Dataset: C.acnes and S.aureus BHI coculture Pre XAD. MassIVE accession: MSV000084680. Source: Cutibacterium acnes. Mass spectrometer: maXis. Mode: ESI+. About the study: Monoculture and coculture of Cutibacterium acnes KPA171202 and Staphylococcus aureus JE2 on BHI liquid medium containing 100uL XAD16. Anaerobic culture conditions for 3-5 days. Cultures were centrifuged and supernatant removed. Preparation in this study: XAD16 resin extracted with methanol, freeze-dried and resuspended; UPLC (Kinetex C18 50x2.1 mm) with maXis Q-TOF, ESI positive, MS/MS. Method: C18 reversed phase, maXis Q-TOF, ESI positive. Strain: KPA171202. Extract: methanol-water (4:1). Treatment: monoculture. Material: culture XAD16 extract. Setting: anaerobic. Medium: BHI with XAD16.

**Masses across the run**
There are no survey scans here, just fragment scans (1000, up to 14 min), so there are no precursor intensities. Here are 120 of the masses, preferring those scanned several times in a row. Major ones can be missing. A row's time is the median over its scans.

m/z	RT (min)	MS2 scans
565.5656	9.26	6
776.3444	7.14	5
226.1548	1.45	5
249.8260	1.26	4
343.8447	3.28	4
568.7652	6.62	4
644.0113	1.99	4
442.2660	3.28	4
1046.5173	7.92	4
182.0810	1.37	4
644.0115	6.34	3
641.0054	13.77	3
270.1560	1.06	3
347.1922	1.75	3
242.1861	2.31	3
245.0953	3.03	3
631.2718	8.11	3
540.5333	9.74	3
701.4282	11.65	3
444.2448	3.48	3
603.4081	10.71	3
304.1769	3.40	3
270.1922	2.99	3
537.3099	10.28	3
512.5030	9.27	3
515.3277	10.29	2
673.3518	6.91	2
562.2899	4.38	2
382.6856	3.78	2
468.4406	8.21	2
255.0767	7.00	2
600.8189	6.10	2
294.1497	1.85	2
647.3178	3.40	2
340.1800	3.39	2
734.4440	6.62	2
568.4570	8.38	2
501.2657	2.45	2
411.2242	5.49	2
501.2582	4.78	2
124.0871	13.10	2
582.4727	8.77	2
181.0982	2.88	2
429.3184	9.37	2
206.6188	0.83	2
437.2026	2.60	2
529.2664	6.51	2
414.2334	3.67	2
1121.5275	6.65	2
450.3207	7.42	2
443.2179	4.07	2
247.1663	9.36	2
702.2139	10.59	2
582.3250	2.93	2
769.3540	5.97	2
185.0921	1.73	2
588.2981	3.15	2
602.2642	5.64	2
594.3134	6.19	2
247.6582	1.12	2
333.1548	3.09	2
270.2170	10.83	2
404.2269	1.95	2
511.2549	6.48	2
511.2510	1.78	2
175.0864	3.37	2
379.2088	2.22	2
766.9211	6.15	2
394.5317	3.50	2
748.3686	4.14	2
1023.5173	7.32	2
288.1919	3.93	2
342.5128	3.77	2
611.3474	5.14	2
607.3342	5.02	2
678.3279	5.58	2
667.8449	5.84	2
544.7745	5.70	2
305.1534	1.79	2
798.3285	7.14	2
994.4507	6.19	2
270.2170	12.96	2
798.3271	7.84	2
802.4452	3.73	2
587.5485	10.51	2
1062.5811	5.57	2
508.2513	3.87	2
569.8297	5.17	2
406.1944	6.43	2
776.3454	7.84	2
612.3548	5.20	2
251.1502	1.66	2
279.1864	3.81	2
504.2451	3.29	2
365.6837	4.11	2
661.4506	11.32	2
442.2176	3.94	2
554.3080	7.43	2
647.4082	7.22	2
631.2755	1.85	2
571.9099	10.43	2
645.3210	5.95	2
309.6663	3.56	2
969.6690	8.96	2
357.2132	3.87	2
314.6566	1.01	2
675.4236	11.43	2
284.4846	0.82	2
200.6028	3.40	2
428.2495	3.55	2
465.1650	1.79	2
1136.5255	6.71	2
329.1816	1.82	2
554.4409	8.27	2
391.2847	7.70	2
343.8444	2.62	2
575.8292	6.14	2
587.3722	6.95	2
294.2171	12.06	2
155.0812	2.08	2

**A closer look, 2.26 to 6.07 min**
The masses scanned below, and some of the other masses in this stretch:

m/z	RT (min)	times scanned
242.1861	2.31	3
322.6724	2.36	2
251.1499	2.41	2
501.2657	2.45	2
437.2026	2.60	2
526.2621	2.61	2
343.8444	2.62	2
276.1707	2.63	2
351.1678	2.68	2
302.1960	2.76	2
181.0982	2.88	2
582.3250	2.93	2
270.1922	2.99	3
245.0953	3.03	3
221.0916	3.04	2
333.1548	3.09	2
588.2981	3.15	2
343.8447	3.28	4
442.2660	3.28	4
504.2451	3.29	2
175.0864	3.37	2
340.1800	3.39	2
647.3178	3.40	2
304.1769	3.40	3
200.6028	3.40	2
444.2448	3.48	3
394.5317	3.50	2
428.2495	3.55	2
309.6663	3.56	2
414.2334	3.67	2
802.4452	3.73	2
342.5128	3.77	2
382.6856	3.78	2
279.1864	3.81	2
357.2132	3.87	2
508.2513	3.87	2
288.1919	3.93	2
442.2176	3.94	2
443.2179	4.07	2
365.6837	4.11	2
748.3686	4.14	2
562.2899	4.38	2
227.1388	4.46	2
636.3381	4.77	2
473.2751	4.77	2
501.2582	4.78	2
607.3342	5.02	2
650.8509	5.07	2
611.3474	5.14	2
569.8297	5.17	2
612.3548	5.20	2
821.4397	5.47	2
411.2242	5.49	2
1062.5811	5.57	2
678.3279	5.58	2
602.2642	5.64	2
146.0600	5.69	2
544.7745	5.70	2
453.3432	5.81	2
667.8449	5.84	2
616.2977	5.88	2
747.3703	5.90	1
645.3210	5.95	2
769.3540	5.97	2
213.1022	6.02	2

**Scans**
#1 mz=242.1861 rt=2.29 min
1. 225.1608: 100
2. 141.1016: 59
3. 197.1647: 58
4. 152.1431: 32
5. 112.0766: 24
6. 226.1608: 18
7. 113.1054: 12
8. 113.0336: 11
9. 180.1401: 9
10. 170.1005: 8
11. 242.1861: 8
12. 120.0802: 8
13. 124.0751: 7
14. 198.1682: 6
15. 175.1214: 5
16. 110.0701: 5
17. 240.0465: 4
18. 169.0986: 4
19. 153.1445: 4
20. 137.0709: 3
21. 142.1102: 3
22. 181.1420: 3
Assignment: Likely formula C12H23N3O2 ([M+H]+, ion C12H24N3O2+).
Annotated peaks: 112.0766 = C6H10NO+ | 113.0336 = C4H5N2O2+ | 120.0802 = C8H10N+ | 124.0751 = C7H10NO+ | 141.1016 = C7H13N2O+ | 152.1431 = C10H18N+ loss of C2H6N2O2 | 197.1647 = C11H21N2O+ loss of CH3NO | 225.1608 = C12H21N2O2+ loss of NH3 | 242.1861 = C12H24N3O2+ precursor
Candidates for C12H23N3O2 [M+H]+, with the chance of each: 0.25 3-(4-aminobutyl)-6-(2-methylpropyl)piperazine-2,5-dione, CC(C)CC1NC(=O)C(CCCCN)NC1=O | 0.06 3-(4-aminobutyl)-6-[(2S)-butan-2-yl]piperazine-2,5-dione, CCC(C)C1NC(=O)C(CCCCN)NC1=O (in silico) | 0.69 none of these

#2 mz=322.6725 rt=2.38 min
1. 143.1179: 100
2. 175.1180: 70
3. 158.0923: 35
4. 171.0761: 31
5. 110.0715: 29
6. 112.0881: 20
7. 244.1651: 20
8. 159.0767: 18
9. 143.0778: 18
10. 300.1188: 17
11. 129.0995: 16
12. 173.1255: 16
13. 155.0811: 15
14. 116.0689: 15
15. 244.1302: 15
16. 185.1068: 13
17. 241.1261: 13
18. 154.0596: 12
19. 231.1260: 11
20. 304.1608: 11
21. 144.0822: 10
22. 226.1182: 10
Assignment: Unknown.

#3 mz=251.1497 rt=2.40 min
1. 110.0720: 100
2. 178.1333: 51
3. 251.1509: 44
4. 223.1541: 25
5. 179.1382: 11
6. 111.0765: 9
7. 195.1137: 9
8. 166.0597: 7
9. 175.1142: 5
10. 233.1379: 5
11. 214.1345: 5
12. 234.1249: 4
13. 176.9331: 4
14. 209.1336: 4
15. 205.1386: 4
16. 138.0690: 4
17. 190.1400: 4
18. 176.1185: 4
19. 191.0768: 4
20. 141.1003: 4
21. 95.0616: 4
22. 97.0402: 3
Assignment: The ion is C12H19N4O2+. Class: Carboxylic acids and derivatives. This scan alone may not settle the call.
Annotated peaks: 110.0720 = C5H8N3+ | 178.1333 = C10H16N3+ loss of C2H3NO2 | 223.1541 = C11H19N4O+ loss of CO | 251.1509 = C12H19N4O2+ precursor

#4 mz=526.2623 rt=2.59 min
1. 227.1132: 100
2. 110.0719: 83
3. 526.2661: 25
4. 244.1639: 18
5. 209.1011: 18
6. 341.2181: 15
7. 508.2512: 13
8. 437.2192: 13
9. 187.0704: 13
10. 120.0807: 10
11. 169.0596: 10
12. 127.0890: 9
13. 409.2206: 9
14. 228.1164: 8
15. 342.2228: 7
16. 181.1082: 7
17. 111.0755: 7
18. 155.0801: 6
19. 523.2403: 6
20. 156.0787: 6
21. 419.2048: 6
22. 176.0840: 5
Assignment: Tentatively CC(C)CC(NC(=O)CNC(=O)C(N)CCC(=O)O)C(=O)NC(Cc1cnc[nH]1)C(=O)NC(C)C(=O)O or a related isomer (C22H35N7O8, [M+H]+). Class: Polypeptides.
Annotated peaks: 110.0719 = C5H8N3+ | 120.0807 = C8H10N+ | 181.1082 = C8H13N4O+ | 187.0704 = C7H11N2O4+ | 209.1011 = C8H17O6+ | 419.2048 = C19H27N6O5+ | 508.2512 = C22H34N7O7+ loss of H2O | 526.2661 = C22H36N7O8+ precursor
Candidates for C22H35N7O8 [M+H]+, with the chance of each: 0.24 CC(C)CC(NC(=O)CNC(=O)C(N)CCC(=O)O)C(=O)NC(Cc1cnc[nH]1)C(=O)NC(C)C(=O)O | 0.03 CCC(C)C(NC(=O)CNC(=O)C(N)CCC(=O)O)C(=O)NC(Cc1cnc[nH]1)C(=O)NC(C)C(=O)O (in silico) | 0.73 none of these

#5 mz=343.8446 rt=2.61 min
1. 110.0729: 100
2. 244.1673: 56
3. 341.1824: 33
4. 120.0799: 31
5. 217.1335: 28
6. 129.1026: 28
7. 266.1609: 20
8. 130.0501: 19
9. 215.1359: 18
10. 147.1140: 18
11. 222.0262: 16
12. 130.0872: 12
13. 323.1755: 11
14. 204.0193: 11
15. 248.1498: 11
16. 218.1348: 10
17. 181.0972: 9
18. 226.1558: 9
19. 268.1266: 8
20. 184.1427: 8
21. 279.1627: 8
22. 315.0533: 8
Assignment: Low-mass fragments fit 130.0501 C5H8NO3+, 129.1026 C6H13N2O+, 120.0799 C8H10N+. Often a marker: 120.0799 (phenylalanine immonium); isomers are possible.

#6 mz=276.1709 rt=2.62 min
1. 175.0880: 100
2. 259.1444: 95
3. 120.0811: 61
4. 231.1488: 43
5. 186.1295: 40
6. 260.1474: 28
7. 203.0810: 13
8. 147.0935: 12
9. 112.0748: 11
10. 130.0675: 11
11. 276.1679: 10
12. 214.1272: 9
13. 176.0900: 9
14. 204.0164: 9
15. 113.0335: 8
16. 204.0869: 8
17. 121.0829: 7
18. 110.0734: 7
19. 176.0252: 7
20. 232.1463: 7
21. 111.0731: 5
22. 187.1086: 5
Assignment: Mass differences fit NH3 to 259.1444, CH3NO to 231.1488. Low-mass fragments fit 120.0811 C8H10N+. Often a marker: 120.0811 (phenylalanine immonium); isomers are possible.

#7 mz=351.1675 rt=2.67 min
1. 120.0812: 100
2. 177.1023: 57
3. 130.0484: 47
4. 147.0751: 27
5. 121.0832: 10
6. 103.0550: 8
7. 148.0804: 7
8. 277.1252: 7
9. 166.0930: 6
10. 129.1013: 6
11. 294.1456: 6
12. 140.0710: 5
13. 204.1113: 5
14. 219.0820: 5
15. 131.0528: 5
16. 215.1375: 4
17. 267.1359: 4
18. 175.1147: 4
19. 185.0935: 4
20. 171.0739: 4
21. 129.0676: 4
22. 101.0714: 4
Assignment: Tentatively Gly-Phe-Gln, NCC(=O)NC(Cc1ccccc1)C(=O)NC(CCC(N)=O)C(=O)O or a related isomer (C16H22N4O5, [M+H]+).
Annotated peaks: 103.0550 = C8H7+ | 120.0812 = C8H10N+ | 129.1013 = C6H13N2O+ | 140.0710 = C7H10NO2+ | 177.1023 = C10H13N2O+ | 294.1456 = C14H20N3O4+ loss of C2H3NO

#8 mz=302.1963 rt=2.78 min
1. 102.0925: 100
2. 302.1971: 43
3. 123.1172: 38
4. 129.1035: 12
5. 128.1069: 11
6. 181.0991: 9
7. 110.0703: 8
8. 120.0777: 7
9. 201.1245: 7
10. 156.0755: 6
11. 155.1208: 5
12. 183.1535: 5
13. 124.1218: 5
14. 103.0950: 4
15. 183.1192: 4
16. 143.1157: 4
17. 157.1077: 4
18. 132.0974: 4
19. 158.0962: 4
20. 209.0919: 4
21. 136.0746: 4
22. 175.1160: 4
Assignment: Best ion formula, uncertain: C15H28NO5+. This scan alone may not settle the call.

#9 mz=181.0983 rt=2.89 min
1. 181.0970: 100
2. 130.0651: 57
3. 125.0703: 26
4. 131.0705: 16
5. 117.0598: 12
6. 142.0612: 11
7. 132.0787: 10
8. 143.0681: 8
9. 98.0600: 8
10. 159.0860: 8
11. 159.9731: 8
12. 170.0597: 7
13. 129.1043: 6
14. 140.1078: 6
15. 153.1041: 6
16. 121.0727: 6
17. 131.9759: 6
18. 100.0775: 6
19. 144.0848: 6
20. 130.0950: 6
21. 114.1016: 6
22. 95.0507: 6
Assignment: Mass differences fit CO to 153.1041. Low-mass fragments fit 98.0600 C5H8NO+.

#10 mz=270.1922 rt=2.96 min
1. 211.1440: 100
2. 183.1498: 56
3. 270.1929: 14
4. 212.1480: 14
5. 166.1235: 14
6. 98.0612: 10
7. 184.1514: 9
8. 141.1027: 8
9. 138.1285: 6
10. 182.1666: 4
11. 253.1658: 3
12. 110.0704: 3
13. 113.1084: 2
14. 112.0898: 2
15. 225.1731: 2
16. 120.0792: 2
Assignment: Tentatively cyclo(L-Leu-Arg), CC(C)CC1NC(=O)C(CCCNC(=N)N)NC1=O or a related isomer (C12H23N5O2, [M+H]+).
Annotated peaks: 138.1285 = C9H16N+ | 141.1027 = C7H13N2O+ | 166.1235 = C10H16NO+ | 183.1498 = C10H19N2O+ loss of C2H5N3O | 211.1440 = C11H19N2O2+ loss of CH5N3 | 270.1929 = C12H24N5O2+ precursor
Candidates for C12H23N5O2 [M+H]+, with the chance of each: 0.36 cyclo(L-Leu-Arg), CC(C)CC1NC(=O)C(CCCNC(=N)N)NC1=O | 0.08 CCC(C)C1NC(=O)C(CCCNC(=N)N)NC1=O (in silico) | 0.56 none of these

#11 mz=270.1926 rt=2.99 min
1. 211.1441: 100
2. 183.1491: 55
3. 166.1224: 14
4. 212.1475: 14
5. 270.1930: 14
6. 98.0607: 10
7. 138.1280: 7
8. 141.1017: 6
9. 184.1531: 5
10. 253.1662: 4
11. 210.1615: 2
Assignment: Tentatively cyclo(L-Leu-Arg), CC(C)CC1NC(=O)C(CCCNC(=N)N)NC1=O or a related isomer (C12H23N5O2, [M+H]+).
Annotated peaks: 98.0607 = C5H8NO+ | 138.1280 = C9H16N+ | 141.1017 = C7H13N2O+ | 166.1224 = C10H16NO+ | 183.1491 = C10H19N2O+ loss of C2H5N3O | 211.1441 = C11H19N2O2+ loss of CH5N3 | 270.1930 = C12H24N5O2+ precursor
Candidates for C12H23N5O2 [M+H]+, with the chance of each: 0.36 cyclo(L-Leu-Arg), CC(C)CC1NC(=O)C(CCCNC(=N)N)NC1=O | 0.08 CCC(C)C1NC(=O)C(CCCNC(=N)N)NC1=O (in silico) | 0.56 none of these

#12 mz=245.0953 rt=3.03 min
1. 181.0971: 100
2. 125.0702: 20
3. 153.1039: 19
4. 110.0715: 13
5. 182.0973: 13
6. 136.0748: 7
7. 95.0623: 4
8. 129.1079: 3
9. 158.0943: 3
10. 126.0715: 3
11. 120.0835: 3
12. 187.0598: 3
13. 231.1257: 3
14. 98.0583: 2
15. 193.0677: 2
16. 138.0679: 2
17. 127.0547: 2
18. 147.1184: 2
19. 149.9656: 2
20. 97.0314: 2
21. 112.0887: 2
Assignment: Tentative formulas, best first: C10H17N2O3S+, score 0.20.

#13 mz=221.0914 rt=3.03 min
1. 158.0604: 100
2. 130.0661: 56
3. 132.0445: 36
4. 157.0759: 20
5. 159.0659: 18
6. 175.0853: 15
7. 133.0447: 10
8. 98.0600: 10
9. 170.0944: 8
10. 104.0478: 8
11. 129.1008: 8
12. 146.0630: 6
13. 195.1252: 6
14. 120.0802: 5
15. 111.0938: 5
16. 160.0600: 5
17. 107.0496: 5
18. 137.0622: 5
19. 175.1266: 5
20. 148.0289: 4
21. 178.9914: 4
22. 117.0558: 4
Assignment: Likely formula C11H12N2O3 ([M+H]+, ion C11H13N2O3+). Class: Indoles and derivatives. This scan alone may not settle the call.
Annotated peaks: 98.0600 = C5H8NO+ | 107.0496 = C7H7O+ | 120.0802 = C8H10N+ | 132.0445 = C8H6NO+ loss of C3H7NO2 | 157.0759 = C10H9N2+ loss of CH2O2 + H2O | 158.0604 = C10H8NO+ loss of CH5NO2
Candidates for C11H12N2O3 [M+H]+, with the chance of each: 0.35 Oxindolylalanine, NC(CC1C(=O)Nc2ccccc21)C(=O)O | 0.05 2-amino-3-(3-hydroxyindol-3-yl)propanoic acid, NC(CC1(O)C=Nc2ccccc21)C(=O)O | 0.04 2-(3-amino-2-oxo-3,4-dihydro-1H-quinolin-4-yl)acetic acid, NC1C(=O)Nc2ccccc2C1CC(=O)O | 0.56 none of these

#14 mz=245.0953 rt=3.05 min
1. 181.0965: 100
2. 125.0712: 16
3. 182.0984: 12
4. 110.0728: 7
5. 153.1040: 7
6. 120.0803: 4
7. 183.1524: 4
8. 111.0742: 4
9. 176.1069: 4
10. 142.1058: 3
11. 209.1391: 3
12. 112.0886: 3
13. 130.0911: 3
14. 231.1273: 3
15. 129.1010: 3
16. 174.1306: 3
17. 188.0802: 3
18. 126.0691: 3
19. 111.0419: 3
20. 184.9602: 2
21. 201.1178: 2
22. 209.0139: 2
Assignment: Low-mass fragments fit 125.0712 C6H9N2O+. Tentative formulas, best first: C10H17N2O3S+, score 0.09.

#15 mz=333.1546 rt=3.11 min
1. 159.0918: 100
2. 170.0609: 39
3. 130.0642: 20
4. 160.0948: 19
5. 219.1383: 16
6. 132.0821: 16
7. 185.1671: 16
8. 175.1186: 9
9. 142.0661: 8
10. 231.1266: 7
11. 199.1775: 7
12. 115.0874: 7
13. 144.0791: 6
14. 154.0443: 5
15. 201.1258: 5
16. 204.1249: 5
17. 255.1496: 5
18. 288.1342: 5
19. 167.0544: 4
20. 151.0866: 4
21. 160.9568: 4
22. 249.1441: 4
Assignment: Best ion formula, uncertain: C16H21N4O4+. This scan alone may not settle the call.
Annotated peaks: 115.0874 = C5H11N2O+ | 130.0642 = C9H8N+ | 151.0866 = C8H11N2O+ | 159.0918 = C10H11N2+ | 170.0609 = C11H8NO+ | 175.1186 = C6H15N4O2+ | 219.1383 = C14H19O2+ | 288.1342 = C15H18N3O3+ loss of CH3NO
Candidates for C16H20N4O4 [M+H]+, with the chance of each: 0.17 tryptophylglutamine, NC(=O)CCC(NC(=O)C(N)Cc1c[nH]c2ccccc12)C(=O)O | 0.83 none of these

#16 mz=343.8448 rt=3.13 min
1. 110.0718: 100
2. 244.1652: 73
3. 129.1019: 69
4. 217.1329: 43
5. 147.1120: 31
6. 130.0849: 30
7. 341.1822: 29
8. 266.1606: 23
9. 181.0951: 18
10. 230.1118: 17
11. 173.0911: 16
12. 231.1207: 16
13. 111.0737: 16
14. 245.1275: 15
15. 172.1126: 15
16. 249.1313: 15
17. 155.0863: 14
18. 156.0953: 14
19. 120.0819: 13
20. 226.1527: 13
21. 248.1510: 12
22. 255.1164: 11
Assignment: No confident match or formula.

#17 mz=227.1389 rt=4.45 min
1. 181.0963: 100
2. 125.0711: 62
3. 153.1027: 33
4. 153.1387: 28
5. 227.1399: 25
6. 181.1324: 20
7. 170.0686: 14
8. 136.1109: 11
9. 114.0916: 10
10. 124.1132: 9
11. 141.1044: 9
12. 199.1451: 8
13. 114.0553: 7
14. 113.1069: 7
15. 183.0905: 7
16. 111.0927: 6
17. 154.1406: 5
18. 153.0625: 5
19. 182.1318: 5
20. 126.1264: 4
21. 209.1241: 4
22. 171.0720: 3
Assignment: Likely formula C11H18N2O3 ([M+H]+, ion C11H19N2O3+).
Annotated peaks: 113.1069 = C6H13N2+ | 114.0553 = C5H8NO2+ | 114.0916 = C6H12NO+ | 125.0711 = C6H9N2O+ | 153.1027 = C8H13N2O+ loss of C3H6O2 | 153.1387 = C9H17N2+ loss of C2H2O3 | 170.0686 = C7H10N2O3+• | 181.0963 = C9H13N2O2+ loss of C2H6O | 227.1399 = C11H19N2O3+ precursor

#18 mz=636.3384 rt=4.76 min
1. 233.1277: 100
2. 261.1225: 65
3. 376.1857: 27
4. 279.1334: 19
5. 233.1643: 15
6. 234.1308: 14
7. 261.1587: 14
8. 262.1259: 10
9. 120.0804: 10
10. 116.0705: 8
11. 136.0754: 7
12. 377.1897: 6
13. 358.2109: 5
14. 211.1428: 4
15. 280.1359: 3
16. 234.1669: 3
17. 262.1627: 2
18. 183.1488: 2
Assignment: Likely formula C34H45N5O7 ([M+H]+, ion C34H46N5O7+).
Annotated peaks: 116.0705 = C5H10NO2+ | 120.0804 = C8H10N+ | 136.0754 = C8H10NO+ | 233.1277 = C13H17N2O2+ | 233.1643 = C14H21N2O+ | 261.1225 = C14H17N2O3+ | 261.1587 = C15H21N2O2+ | 279.1334 = C14H19N2O4+ | 358.2109 = C20H28N3O3+ | 376.1857 = C19H26N3O5+
Candidates for C34H45N5O7 [M+H]+, with the chance of each: 0.07 CCC(C)C(NC(=O)C(N)Cc1ccccc1)C(=O)N1CCCC1C(=O)NC(Cc1ccc(O)cc1)C(=O)N1CCCC1C(=O)O (in silico) | 0.05 CC(C)CC(NC(=O)C(N)Cc1ccccc1)C(=O)N1CCCC1C(=O)NC(Cc1ccc(O)cc1)C(=O)N1CCCC1C(=O)O (in silico) | 0.88 none of these

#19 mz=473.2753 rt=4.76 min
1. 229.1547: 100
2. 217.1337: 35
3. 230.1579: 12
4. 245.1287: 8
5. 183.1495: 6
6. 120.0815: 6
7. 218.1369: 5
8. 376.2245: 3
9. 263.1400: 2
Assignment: Likely formula C25H36N4O5 ([M+H]+, ion C25H37N4O5+).
Annotated peaks: 120.0815 = C8H10N+ | 183.1495 = C10H19N2O+ | 217.1337 = C13H17N2O+ | 229.1547 = C11H21N2O3+ | 245.1287 = C14H17N2O2+
Candidates for C25H36N4O5 [M+H]+, with the chance of each: 0.19 CCC(C)C(NC(=O)C1CCCN1C(=O)C(Cc1ccccc1)NC(=O)C1CCCN1)C(=O)O (in silico) | 0.03 CC(C)CC(NC(=O)C1CCCN1C(=O)C(Cc1ccccc1)NC(=O)C1CCCN1)C(=O)O (in silico) | 0.78 none of these

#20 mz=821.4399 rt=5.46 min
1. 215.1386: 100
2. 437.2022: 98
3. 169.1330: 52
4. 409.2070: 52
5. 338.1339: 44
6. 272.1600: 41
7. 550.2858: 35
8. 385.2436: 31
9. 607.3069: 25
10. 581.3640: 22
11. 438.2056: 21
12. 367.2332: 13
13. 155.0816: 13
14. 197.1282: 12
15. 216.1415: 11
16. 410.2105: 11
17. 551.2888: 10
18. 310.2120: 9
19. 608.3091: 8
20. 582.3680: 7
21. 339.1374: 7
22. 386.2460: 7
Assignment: Likely formula C38H60N8O12 ([M+H]+, ion C38H61N8O12+). Class: Polypeptides.
Annotated peaks: 155.0816 = C7H11N2O2+ | 169.1330 = C9H17N2O+ | 197.1282 = C10H17N2O2+ | 215.1386 = C10H19N2O3+ | 272.1600 = C12H22N3O4+ | 310.2120 = C16H28N3O3+ | 338.1339 = C15H20N3O6+
Candidates for C38H60N8O12 [M+H]+, with the chance of each: 0.20 CC(C)CC(NC(=O)C(NC(=O)C1CCCN1C(=O)C(CCC(=O)O)NC(=O)C1CCC(=O)N1)C(C)C)C(=O)NCC(=O)N1CCCC1C(=O)NC(C(=O)O)C(C)C (in silico) | 0.80 none of these

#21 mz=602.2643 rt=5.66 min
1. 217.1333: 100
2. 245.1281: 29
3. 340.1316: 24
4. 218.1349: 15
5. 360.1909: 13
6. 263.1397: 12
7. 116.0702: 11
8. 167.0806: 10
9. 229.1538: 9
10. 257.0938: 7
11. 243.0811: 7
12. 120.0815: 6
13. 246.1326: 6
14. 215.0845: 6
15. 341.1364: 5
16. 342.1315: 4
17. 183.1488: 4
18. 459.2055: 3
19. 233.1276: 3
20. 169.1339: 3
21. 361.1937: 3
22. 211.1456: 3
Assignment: Likely formula C29H39N5O7S ([M+H]+, ion C29H40N5O7S+).
Annotated peaks: 116.0702 = C5H10NO2+ | 120.0815 = C8H10N+ | 167.0806 = C8H11N2O2+ | 217.1333 = C13H17N2O+ | 229.1538 = C11H21N2O3+ | 243.0811 = C18H11O+ | 245.1281 = C14H17N2O2+ | 263.1397 = C14H19N2O3+ | 340.1316 = C15H22N3O4S+
Candidates for C29H39N5O7S [M+H]+, with the chance of each: 0.22 CSCCC(NC(=O)C1CCC(=O)N1)C(=O)N1CCCC1C(=O)NC(Cc1ccccc1)C(=O)N1CCCC1C(=O)O (in silico) | 0.78 none of these

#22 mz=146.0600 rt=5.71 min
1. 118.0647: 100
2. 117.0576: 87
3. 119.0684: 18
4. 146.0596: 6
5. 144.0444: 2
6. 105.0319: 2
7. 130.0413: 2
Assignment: The ion is C9H8NO+.
Annotated peaks: 117.0576 = C8H7N+• | 118.0647 = C8H8N+ loss of CO | 146.0596 = C9H8NO+ precursor

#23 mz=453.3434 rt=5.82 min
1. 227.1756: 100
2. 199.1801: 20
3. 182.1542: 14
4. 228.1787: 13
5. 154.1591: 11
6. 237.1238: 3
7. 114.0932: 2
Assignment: The ion is C24H45N4O4+.
Annotated peaks: 154.1591 = C10H20N+ | 182.1542 = C11H20NO+ | 199.1801 = C11H23N2O+ | 227.1756 = C12H23N2O2+

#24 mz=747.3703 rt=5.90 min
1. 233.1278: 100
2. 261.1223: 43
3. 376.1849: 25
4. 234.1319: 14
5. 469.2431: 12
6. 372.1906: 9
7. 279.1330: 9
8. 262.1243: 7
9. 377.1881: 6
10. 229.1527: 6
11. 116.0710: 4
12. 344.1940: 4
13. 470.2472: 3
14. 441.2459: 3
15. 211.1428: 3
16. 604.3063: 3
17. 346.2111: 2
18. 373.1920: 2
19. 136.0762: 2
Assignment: Likely formula C39H50N6O9 ([M+H]+, ion C39H51N6O9+).
Annotated peaks: 233.1278 = C13H17N2O2+ | 261.1223 = C14H17N2O3+ | 279.1330 = C14H19N2O4+ | 372.1906 = C20H26N3O4+

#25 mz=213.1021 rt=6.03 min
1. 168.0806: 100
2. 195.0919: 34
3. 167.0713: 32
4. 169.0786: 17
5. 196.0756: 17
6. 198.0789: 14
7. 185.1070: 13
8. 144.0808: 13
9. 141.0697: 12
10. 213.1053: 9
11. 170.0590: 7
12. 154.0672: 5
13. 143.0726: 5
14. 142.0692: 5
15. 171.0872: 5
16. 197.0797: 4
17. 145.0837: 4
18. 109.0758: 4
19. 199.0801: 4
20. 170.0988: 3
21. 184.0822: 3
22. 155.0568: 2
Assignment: Likely formula C13H12N2O ([M+H]+, ion C13H13N2O+).
Annotated peaks: 141.0697 = C11H9+ loss of C2H4N2O | 144.0808 = C10H10N+ loss of C3H3NO | 168.0806 = C12H10N+ loss of CH3NO | 170.0590 = C11H8NO+ loss of C2H5N | 185.1070 = C12H13N2+ loss of CO | 195.0919 = C13H11N2+ loss of H2O | 196.0756 = C13H10NO+ loss of NH3 | 198.0789 = C12H10N2O+•

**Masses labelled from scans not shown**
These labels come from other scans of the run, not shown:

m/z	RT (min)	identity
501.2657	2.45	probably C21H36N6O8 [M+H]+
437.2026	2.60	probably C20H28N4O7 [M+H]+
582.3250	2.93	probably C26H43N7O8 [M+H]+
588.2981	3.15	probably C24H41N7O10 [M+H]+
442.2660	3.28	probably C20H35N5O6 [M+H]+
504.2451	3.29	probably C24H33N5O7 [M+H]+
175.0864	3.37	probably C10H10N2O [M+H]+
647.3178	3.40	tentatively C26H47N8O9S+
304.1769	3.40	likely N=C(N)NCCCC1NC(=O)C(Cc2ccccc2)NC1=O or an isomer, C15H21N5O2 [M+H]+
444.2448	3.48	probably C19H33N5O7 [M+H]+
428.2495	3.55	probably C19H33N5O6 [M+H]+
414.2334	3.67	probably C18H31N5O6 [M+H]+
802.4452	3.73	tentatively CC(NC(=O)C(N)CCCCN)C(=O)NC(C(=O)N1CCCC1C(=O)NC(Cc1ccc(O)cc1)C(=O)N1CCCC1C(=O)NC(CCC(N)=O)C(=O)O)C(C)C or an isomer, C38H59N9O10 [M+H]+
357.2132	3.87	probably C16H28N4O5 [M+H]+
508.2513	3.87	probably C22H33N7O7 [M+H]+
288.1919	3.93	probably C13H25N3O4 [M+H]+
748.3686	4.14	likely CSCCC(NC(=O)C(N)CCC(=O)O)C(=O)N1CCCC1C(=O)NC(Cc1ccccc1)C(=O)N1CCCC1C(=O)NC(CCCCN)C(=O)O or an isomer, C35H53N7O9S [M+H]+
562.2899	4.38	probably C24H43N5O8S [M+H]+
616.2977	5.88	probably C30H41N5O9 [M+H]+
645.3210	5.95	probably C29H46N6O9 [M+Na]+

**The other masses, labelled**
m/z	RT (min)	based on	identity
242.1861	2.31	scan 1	probably C12H23N3O2 [M+H]+
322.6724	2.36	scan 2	no label
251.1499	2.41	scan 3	probably C12H19N4O2+
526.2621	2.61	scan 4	tentatively CC(C)CC(NC(=O)CNC(=O)C(N)CCC(=O)O)C(=O)NC(Cc1cnc[nH]1)C(=O)NC(C)C(=O)O or an isomer, C22H35N7O8 [M+H]+
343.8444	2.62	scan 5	no label
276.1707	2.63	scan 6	no label
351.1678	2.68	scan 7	tentatively Gly-Phe-Gln or an isomer, C16H22N4O5 [M+H]+
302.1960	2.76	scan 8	tentatively C15H28NO5+
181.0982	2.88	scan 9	no label
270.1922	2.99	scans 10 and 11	tentatively cyclo(L-Leu-Arg) or an isomer, C12H23N5O2 [M+H]+
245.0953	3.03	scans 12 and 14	no label
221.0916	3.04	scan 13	probably C11H12N2O3 [M+H]+
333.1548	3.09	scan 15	tentatively C16H21N4O4+
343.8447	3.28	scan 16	no label
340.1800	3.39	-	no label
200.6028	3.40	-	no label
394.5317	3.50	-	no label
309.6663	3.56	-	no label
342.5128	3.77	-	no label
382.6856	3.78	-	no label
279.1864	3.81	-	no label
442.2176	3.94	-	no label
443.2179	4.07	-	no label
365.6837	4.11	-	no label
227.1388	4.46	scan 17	probably C11H18N2O3 [M+H]+
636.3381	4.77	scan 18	probably C34H45N5O7 [M+H]+
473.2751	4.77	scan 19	probably C25H36N4O5 [M+H]+
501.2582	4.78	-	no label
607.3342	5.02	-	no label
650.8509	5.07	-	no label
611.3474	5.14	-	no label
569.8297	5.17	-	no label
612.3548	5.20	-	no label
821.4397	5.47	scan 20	probably C38H60N8O12 [M+H]+
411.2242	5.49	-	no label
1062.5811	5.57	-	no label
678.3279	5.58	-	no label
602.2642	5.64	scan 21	probably C29H39N5O7S [M+H]+
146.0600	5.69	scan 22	C9H8NO+
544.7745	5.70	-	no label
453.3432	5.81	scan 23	C24H45N4O4+
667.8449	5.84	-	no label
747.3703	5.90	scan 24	probably C39H50N6O9 [M+H]+
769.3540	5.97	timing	probably [M+Na]+ of the molecule that gives 747.3703 (C39H50N6O9)
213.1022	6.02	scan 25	probably C13H12N2O [M+H]+

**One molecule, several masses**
- At 5.90 min, 2 masses probably come from one molecule, C39H50N6O9: 747.3703 [M+H]+ and 769.3540 [M+Na]+.